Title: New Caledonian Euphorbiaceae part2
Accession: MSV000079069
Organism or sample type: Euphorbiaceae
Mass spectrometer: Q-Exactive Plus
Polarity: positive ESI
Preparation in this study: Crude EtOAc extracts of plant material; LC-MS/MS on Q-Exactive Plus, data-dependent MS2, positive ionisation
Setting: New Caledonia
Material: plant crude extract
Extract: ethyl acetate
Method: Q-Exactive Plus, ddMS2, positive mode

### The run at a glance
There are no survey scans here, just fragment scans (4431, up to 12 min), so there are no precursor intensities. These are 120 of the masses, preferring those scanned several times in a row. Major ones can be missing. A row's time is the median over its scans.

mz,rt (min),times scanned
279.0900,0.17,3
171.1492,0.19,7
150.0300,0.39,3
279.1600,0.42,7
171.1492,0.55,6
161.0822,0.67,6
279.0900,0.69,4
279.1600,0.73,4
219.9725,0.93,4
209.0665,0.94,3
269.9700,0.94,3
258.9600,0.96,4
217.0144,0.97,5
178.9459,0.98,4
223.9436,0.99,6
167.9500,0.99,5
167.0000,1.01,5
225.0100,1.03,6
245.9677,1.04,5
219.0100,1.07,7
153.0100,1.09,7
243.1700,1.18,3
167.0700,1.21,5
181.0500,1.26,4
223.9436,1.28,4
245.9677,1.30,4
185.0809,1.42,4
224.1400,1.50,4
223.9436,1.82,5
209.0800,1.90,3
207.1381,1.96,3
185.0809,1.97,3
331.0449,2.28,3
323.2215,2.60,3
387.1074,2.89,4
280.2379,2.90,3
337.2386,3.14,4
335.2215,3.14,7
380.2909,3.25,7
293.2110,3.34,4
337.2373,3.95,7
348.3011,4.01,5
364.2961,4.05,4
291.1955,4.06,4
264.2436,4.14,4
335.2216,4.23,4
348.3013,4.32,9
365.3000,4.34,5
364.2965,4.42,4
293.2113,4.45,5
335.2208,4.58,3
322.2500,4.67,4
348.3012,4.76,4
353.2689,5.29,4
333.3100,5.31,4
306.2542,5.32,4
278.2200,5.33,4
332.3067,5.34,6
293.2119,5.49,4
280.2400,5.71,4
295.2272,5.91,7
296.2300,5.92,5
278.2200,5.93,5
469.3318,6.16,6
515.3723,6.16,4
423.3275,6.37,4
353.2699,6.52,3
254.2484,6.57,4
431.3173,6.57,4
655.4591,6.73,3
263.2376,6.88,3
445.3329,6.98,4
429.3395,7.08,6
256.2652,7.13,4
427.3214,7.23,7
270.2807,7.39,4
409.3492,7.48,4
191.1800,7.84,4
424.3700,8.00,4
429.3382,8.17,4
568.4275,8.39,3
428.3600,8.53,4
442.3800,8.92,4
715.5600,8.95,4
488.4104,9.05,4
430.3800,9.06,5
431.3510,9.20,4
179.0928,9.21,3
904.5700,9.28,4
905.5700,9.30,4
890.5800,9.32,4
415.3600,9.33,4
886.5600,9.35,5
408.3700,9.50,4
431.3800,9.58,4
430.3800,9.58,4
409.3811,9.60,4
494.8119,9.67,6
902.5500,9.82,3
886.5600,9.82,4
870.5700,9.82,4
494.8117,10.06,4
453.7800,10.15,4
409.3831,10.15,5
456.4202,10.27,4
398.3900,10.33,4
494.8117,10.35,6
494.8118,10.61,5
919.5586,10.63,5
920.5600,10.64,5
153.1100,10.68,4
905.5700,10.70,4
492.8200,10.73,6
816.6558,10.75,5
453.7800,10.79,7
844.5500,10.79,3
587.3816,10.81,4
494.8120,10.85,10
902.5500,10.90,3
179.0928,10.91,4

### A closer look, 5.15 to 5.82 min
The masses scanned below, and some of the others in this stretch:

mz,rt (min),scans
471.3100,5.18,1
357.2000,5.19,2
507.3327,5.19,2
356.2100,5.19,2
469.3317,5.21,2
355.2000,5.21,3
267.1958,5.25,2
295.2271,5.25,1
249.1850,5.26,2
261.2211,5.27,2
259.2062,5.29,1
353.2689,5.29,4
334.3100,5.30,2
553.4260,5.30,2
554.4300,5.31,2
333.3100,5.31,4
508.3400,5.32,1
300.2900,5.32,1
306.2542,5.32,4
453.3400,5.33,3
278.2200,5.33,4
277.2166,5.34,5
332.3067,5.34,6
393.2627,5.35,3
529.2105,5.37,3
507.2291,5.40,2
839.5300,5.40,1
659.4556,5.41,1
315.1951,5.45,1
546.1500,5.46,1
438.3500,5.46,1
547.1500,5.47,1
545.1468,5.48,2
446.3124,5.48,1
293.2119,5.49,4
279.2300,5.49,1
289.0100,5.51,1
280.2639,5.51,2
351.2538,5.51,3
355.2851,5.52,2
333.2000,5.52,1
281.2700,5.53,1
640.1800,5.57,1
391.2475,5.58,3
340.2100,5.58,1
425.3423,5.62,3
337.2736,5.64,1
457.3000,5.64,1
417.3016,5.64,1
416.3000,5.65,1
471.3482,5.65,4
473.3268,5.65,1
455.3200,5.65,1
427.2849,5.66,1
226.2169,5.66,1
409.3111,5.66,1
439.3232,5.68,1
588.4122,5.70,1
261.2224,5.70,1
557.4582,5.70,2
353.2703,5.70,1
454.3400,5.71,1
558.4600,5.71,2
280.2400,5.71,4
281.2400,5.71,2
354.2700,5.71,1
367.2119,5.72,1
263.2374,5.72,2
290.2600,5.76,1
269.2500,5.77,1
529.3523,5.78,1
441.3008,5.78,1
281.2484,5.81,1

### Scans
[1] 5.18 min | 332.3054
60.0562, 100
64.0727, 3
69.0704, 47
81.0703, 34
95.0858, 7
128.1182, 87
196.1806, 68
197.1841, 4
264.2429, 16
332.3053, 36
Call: Fragments with one fitting formula: 128.1182 C6H14N3+, 95.0858 C7H11+, 81.0703 C6H9+, 69.0704 C5H9+.

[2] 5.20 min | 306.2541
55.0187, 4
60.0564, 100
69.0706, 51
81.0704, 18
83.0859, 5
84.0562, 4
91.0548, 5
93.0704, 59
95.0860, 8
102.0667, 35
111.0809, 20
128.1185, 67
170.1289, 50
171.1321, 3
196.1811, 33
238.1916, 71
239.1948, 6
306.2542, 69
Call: Fragments with one fitting formula: 95.0860 C7H11+, 93.0704 C7H9+, 91.0548 C7H7+, 81.0704 C6H9+, 69.0706 C5H9+.

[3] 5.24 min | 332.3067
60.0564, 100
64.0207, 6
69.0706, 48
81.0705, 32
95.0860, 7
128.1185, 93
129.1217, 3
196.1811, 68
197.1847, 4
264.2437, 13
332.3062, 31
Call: Fragments with one fitting formula: 95.0860 C7H11+, 81.0705 C6H9+, 69.0706 C5H9+.

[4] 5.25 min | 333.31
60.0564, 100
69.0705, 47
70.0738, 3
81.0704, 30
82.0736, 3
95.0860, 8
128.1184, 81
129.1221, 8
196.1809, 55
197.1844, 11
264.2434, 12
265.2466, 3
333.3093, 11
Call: Ion C21H38N3+, likely [M+H]+ of C21H37N3; structure open. What was isolated is the M+1 isotope of that ion.

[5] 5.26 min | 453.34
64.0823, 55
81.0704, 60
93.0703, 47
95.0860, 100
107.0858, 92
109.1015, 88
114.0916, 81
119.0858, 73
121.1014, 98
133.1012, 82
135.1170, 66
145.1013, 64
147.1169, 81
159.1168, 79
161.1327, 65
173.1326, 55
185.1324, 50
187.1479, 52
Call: Fragments with one fitting formula: 119.0858 C9H11+, 109.1015 C8H13+, 107.0858 C8H11+, 95.0860 C7H11+, 81.0704 C6H9+.

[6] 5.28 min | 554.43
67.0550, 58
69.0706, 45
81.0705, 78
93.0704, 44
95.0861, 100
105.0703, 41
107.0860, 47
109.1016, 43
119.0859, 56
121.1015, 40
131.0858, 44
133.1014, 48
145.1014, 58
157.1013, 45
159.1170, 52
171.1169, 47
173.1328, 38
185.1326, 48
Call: Fragments with one fitting formula: 119.0859 C9H11+, 107.0860 C8H11+, 95.0861 C7H11+, 81.0705 C6H9+, 67.0550 C5H7+.

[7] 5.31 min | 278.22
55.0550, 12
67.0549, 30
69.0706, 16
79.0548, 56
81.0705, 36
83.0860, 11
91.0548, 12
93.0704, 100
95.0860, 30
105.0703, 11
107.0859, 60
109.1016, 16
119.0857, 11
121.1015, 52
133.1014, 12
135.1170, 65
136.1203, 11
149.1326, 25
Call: A weak lead: FA 18:3;O, C18H30O3, [M+H-H2O]+. What was isolated is the M+1 isotope of that ion.

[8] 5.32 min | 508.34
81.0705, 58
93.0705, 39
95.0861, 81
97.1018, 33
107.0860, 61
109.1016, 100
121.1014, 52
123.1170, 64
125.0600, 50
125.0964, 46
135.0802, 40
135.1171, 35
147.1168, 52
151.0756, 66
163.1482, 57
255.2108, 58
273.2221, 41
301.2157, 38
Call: Fragments with one fitting formula: 163.1482 C12H19+, 109.1016 C8H13+, 107.0860 C8H11+, 95.0861 C7H11+, 81.0705 C6H9+.

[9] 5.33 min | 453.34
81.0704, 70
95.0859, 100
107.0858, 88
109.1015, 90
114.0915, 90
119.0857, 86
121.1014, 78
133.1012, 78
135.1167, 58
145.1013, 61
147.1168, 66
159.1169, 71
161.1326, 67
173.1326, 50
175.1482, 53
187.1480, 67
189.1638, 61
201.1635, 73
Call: Fragments with one fitting formula: 119.0857 C9H11+, 109.1015 C8H13+, 107.0858 C8H11+, 95.0859 C7H11+, 81.0704 C6H9+.

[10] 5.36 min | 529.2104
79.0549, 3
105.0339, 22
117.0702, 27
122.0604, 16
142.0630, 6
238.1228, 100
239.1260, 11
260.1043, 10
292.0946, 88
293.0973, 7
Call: Formula C32H30N2O4, ion [M+Na]+. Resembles Asperphenamate (c1cccc(C(=O)NC(COC(=O)C(Cc2ccccc2)NC(=O)c2ccccc2)Cc2ccccc2)c1) but not peak for peak; possibly an isomer. (Organic acids and derivatives > Carboxylic acids and derivatives)

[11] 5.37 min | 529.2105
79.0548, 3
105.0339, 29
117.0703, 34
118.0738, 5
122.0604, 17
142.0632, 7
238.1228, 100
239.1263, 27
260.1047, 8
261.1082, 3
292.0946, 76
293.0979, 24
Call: [M+Na]+ of C32H30N2O4. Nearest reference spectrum Asperphenamate, c1ccccc1C(=O)NC(Cc1ccccc1)C(=O)OCC(Cc1ccccc1)NC(=O)c1ccccc1; the fit is partial, so an isomer is as likely. Compound class: Organic acids and derivatives > Carboxylic acids and derivatives.

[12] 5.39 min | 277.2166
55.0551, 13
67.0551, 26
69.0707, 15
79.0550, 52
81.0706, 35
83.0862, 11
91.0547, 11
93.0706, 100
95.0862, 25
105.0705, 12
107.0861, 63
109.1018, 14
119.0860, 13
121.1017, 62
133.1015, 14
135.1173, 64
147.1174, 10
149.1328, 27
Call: [M+H-H2O]+ of FA 18:3;O, C18H30O3; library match, given at the level the spectrum supports. The places of the oxygens and of any double bond are not determined. Class: fatty acid.

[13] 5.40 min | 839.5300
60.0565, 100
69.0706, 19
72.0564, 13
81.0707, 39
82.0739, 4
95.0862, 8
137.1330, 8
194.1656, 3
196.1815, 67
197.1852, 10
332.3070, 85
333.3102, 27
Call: Fragments with one fitting formula: 137.1330 C10H17+, 95.0862 C7H11+, 81.0707 C6H9+, 69.0706 C5H9+.

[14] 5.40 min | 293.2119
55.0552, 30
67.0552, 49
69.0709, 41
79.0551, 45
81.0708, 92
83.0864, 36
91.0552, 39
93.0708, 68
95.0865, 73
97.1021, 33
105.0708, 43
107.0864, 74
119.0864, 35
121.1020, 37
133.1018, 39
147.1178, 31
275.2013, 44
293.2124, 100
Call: FA 18:3;O2, C18H30O4, [M+H-H2O]+ (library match). Class: fatty acid.

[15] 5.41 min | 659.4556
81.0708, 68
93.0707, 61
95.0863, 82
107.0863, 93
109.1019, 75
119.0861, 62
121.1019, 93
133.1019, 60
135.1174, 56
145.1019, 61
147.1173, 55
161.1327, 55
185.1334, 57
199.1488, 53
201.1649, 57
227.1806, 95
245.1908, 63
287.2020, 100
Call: Fragments with one fitting formula: 119.0861 C9H11+, 109.1019 C8H13+, 107.0863 C8H11+, 95.0863 C7H11+, 81.0708 C6H9+.

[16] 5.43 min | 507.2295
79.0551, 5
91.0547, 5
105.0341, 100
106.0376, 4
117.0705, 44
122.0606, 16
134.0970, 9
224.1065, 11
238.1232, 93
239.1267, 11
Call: Comes out with scan 10, and the two masses fit one molecule, C32H30N2O4, as [M+Na]+ there and [M+H]+ here. Putatively Asperphenamate (C32H30N2O4, [M+H]+): O=C(NC(COC(=O)C(Cc1ccccc1)NC(=O)c1ccccc1)Cc1ccccc1)c1ccccc1. (Carboxylic acids and derivatives)

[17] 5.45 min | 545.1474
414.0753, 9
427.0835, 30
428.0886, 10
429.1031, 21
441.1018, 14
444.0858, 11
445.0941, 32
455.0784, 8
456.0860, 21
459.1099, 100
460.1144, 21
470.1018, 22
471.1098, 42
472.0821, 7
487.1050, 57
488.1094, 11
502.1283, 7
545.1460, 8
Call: Not annotated.

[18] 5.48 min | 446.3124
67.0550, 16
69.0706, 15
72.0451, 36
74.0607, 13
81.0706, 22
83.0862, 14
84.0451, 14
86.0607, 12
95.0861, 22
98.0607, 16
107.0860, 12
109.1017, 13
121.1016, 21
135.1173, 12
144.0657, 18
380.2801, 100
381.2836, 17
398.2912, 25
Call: Fragments with one fitting formula: 144.0657 C6H10NO3+, 95.0861 C7H11+, 81.0706 C6H9+, 72.0451 C3H6NO+, 67.0550 C5H7+.

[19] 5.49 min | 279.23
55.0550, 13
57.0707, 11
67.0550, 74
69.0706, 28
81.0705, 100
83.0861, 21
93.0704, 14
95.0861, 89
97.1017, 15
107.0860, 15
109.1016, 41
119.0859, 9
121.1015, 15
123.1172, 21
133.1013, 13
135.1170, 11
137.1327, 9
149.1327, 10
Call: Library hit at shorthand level: FA 18:2;O | C18H32O3 | [M+H-H2O]+. Compound class: fatty acid.

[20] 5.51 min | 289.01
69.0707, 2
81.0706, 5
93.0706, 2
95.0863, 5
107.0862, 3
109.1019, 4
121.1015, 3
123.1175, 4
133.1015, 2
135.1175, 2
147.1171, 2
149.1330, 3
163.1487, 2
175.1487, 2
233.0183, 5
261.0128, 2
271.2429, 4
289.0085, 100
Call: Fragments with one fitting formula: 93.0706 C7H9+, 81.0706 C6H9+, 69.0707 C5H9+.

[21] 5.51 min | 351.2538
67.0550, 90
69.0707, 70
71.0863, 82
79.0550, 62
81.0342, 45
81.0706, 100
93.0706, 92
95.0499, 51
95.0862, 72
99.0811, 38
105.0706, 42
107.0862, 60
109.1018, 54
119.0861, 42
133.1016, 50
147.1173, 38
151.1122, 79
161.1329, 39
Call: Level 3: C21H34O4 | [M+H]+ | 10-Gingerol or isomer | CCCCCCCCCC(O)CC(=O)CCc1ccc(O)c(OC)c1 Chain isomers are possible. Belongs to Benzenoids > Phenols.

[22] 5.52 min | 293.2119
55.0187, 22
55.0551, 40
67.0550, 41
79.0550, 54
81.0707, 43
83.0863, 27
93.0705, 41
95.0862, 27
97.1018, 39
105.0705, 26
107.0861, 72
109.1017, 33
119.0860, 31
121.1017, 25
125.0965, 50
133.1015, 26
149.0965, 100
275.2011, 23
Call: [M+H-H2O]+ of FA 18:3;O2, C18H30O4; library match, given at the level the spectrum supports. Class: fatty acid.

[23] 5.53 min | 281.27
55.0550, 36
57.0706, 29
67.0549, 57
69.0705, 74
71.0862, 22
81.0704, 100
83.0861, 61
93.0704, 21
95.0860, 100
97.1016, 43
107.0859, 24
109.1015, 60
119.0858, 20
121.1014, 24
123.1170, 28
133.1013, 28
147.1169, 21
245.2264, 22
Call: Fragments with one fitting formula: 81.0704 C6H9+, 69.0705 C5H9+, 67.0549 C5H7+, 57.0706 C4H9+, 55.0550 C4H7+.

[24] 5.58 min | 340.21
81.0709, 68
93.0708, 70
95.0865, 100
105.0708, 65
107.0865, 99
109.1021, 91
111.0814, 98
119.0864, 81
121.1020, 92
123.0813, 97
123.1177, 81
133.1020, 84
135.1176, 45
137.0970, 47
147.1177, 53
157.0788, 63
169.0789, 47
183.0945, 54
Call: Fragments with one fitting formula: 123.0813 C8H11O+, 111.0814 C7H11O+, 109.1021 C8H13+, 107.0865 C8H11+, 95.0865 C7H11+.

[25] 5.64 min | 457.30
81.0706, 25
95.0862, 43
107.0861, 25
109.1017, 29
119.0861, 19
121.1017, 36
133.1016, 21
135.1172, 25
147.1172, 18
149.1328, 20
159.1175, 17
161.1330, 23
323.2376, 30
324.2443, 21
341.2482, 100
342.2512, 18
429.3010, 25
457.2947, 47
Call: Fragments with one fitting formula: 119.0861 C9H11+, 109.1017 C8H13+, 107.0861 C8H11+, 95.0862 C7H11+, 81.0706 C6H9+.

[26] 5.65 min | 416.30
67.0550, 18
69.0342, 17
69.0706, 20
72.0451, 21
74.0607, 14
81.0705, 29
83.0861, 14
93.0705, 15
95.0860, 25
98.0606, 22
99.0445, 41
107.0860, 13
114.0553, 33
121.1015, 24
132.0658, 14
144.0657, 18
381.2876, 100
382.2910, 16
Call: Fragments with one fitting formula: 114.0553 C5H8NO2+, 95.0860 C7H11+, 81.0705 C6H9+, 72.0451 C3H6NO+, 69.0706 C5H9+.

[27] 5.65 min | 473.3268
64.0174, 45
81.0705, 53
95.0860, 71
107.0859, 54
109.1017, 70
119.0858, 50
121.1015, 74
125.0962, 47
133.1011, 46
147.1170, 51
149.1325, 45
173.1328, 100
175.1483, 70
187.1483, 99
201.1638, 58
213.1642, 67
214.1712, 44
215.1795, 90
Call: Fragments with one fitting formula: 173.1328 C13H17+, 109.1017 C8H13+, 107.0859 C8H11+, 95.0860 C7H11+, 81.0705 C6H9+.

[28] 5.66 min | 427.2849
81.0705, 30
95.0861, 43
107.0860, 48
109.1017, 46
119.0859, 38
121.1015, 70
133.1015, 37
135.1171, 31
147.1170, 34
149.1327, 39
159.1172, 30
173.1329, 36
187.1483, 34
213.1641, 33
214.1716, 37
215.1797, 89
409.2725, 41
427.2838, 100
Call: Fragments with one fitting formula: 173.1329 C13H17+, 119.0859 C9H11+, 109.1017 C8H13+, 107.0860 C8H11+, 95.0861 C7H11+.

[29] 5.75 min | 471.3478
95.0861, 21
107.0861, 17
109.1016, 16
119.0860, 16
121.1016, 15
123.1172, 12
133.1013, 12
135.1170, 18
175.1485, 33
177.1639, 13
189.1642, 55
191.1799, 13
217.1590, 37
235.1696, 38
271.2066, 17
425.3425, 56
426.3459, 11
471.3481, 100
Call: C30H46O4, [M+H]+: enoxolone or an isomer (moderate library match). CC1(C(=O)O)CCC2(C)CCC3(C)C(=CC(=O)C4C5(C)CCC(O)C(C)(C)C5CCC43C)C2C1 Alternative with the same formula: CC1(C(=O)O)CCC2(C)CCC3(C)C(=C2C1)CC(=O)C1C2(C)CCC(O)C(C)(C)C2CCC13C. (Prenol lipids)

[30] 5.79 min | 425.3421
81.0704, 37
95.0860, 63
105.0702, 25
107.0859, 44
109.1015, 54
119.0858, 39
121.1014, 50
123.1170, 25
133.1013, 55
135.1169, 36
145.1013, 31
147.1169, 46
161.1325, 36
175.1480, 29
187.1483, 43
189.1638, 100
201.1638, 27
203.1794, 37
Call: Fragments with one fitting formula: 119.0858 C9H11+, 109.1015 C8H13+, 107.0859 C8H11+, 95.0860 C7H11+, 81.0704 C6H9+.

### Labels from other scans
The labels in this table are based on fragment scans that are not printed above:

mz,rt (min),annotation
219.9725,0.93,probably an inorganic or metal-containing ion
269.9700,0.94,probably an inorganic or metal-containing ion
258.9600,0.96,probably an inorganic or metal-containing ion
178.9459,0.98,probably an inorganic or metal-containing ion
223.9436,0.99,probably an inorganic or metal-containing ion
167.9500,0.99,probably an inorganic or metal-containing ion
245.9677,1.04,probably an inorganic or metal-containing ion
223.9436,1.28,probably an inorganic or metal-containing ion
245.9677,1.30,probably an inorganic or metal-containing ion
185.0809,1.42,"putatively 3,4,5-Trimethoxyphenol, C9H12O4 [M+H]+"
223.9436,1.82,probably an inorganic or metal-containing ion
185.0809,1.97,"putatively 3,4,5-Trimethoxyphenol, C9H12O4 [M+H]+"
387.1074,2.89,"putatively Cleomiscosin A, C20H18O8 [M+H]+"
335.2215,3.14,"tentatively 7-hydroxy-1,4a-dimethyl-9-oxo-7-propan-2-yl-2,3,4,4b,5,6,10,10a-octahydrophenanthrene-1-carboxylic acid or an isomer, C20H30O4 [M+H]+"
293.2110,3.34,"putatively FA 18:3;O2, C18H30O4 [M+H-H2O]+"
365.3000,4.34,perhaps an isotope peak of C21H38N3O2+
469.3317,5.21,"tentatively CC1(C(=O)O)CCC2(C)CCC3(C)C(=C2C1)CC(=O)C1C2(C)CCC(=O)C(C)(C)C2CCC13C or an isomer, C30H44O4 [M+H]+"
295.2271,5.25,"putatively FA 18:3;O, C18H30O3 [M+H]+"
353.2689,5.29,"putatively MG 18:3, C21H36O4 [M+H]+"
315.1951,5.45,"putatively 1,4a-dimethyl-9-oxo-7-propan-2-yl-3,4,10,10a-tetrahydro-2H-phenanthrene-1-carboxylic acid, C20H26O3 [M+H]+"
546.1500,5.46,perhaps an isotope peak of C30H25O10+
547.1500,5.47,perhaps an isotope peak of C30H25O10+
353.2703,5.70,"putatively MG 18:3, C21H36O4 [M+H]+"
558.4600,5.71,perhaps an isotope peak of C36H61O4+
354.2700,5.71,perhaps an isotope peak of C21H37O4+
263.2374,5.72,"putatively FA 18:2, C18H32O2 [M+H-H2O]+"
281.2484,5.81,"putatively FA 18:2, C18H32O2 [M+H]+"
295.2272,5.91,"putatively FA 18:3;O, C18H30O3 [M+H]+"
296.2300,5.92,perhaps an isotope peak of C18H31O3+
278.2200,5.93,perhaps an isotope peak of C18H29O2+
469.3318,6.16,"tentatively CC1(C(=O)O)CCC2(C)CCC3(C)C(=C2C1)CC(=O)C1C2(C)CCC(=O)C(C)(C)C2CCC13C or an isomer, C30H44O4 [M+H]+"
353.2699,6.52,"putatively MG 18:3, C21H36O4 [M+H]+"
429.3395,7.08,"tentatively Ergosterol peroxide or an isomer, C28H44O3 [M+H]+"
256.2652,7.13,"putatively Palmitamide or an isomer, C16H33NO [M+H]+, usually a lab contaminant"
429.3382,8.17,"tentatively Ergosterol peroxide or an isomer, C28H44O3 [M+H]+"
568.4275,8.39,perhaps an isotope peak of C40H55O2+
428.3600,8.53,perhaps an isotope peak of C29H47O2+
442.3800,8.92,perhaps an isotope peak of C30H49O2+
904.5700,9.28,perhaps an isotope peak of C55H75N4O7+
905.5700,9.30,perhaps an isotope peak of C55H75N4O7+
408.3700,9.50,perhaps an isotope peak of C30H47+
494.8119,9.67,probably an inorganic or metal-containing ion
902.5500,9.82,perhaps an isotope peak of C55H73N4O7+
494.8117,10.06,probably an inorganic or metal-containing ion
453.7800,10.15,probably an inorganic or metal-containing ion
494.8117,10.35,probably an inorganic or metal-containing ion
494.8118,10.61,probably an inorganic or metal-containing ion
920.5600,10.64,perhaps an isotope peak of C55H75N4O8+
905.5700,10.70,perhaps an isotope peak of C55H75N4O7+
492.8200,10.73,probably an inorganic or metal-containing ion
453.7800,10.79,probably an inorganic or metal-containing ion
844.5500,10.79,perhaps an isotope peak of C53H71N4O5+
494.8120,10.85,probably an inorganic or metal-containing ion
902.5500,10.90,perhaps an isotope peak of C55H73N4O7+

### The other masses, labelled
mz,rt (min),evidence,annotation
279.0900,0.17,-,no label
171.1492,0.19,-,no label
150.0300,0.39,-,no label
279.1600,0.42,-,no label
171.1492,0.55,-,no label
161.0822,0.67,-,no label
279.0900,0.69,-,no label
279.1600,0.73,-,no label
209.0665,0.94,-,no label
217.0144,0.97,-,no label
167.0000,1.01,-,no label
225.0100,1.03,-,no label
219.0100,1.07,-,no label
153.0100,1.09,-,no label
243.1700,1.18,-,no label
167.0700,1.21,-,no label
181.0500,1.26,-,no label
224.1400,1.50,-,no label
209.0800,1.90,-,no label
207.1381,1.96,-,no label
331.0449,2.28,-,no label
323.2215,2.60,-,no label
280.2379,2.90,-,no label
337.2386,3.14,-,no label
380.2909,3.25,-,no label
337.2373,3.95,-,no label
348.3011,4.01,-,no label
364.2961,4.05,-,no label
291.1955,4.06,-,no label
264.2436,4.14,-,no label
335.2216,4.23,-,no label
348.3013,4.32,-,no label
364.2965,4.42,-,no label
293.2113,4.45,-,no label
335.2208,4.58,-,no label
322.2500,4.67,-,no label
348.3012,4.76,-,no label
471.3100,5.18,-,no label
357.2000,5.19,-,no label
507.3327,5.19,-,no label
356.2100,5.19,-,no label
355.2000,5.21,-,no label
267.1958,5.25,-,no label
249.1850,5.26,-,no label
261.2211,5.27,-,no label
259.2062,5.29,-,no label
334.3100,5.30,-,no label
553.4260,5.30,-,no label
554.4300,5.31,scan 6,no label
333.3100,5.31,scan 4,perhaps an isotope peak of C21H38N3+
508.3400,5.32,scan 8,no label
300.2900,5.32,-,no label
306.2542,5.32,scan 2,no label
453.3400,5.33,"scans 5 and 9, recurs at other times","no label (perhaps background, or a peak's tail)"
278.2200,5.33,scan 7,perhaps an isotope peak of C18H29O2+
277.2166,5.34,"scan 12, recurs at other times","putatively FA 18:3;O, C18H30O3 [M+H-H2O]+ (perhaps background, or a peak's tail)"
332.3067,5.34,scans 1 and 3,no label
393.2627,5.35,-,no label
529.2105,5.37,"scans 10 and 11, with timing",probably [M+Na]+ of the molecule that gives 507.2291 (putatively Asperphenamate)
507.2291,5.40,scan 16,"putatively Asperphenamate, C32H30N2O4 [M+H]+"
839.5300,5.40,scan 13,no label
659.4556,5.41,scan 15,no label
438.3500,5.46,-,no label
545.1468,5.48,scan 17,no label
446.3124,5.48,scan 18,no label
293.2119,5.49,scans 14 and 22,"putatively FA 18:3;O2, C18H30O4 [M+H-H2O]+"
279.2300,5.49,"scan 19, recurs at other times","putatively FA 18:2;O, C18H32O3 [M+H-H2O]+ (perhaps background, or a peak's tail)"
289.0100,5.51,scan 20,no label
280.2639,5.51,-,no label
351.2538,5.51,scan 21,"tentatively 10-Gingerol or an isomer, C21H34O4 [M+H]+"
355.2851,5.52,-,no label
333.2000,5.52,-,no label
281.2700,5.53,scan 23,no label
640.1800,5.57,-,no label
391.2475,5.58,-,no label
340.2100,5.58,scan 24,no label
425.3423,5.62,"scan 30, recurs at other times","no label (perhaps background, or a peak's tail)"
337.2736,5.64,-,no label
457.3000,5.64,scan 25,no label
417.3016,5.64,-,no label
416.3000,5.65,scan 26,no label
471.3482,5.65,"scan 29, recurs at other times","tentatively enoxolone or an isomer, C30H46O4 [M+H]+ (perhaps background, or a peak's tail)"
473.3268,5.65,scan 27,no label
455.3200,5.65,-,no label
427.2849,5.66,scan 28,no label
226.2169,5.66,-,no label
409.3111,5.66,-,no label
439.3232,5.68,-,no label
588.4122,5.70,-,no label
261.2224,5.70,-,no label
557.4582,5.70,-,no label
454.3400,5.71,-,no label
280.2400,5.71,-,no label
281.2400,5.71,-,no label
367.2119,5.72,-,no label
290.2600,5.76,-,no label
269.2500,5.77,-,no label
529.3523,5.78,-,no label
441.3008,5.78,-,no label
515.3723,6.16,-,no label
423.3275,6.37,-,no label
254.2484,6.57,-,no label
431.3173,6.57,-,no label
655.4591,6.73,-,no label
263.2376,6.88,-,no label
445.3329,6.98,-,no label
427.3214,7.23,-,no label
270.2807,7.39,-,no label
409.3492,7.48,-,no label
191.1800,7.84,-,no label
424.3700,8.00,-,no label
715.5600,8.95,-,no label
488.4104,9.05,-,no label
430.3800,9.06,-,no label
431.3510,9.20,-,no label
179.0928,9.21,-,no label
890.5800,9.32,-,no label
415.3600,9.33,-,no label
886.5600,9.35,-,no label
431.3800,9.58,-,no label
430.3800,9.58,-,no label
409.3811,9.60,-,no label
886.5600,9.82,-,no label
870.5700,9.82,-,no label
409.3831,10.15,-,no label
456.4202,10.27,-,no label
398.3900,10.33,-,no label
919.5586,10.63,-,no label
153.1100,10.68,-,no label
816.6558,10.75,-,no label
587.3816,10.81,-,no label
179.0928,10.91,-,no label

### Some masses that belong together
- At 5.40 min, 2 masses probably come from one molecule, putatively Asperphenamate (C32H30N2O4): 507.2291 [M+H]+ and 529.2105 [M+Na]+.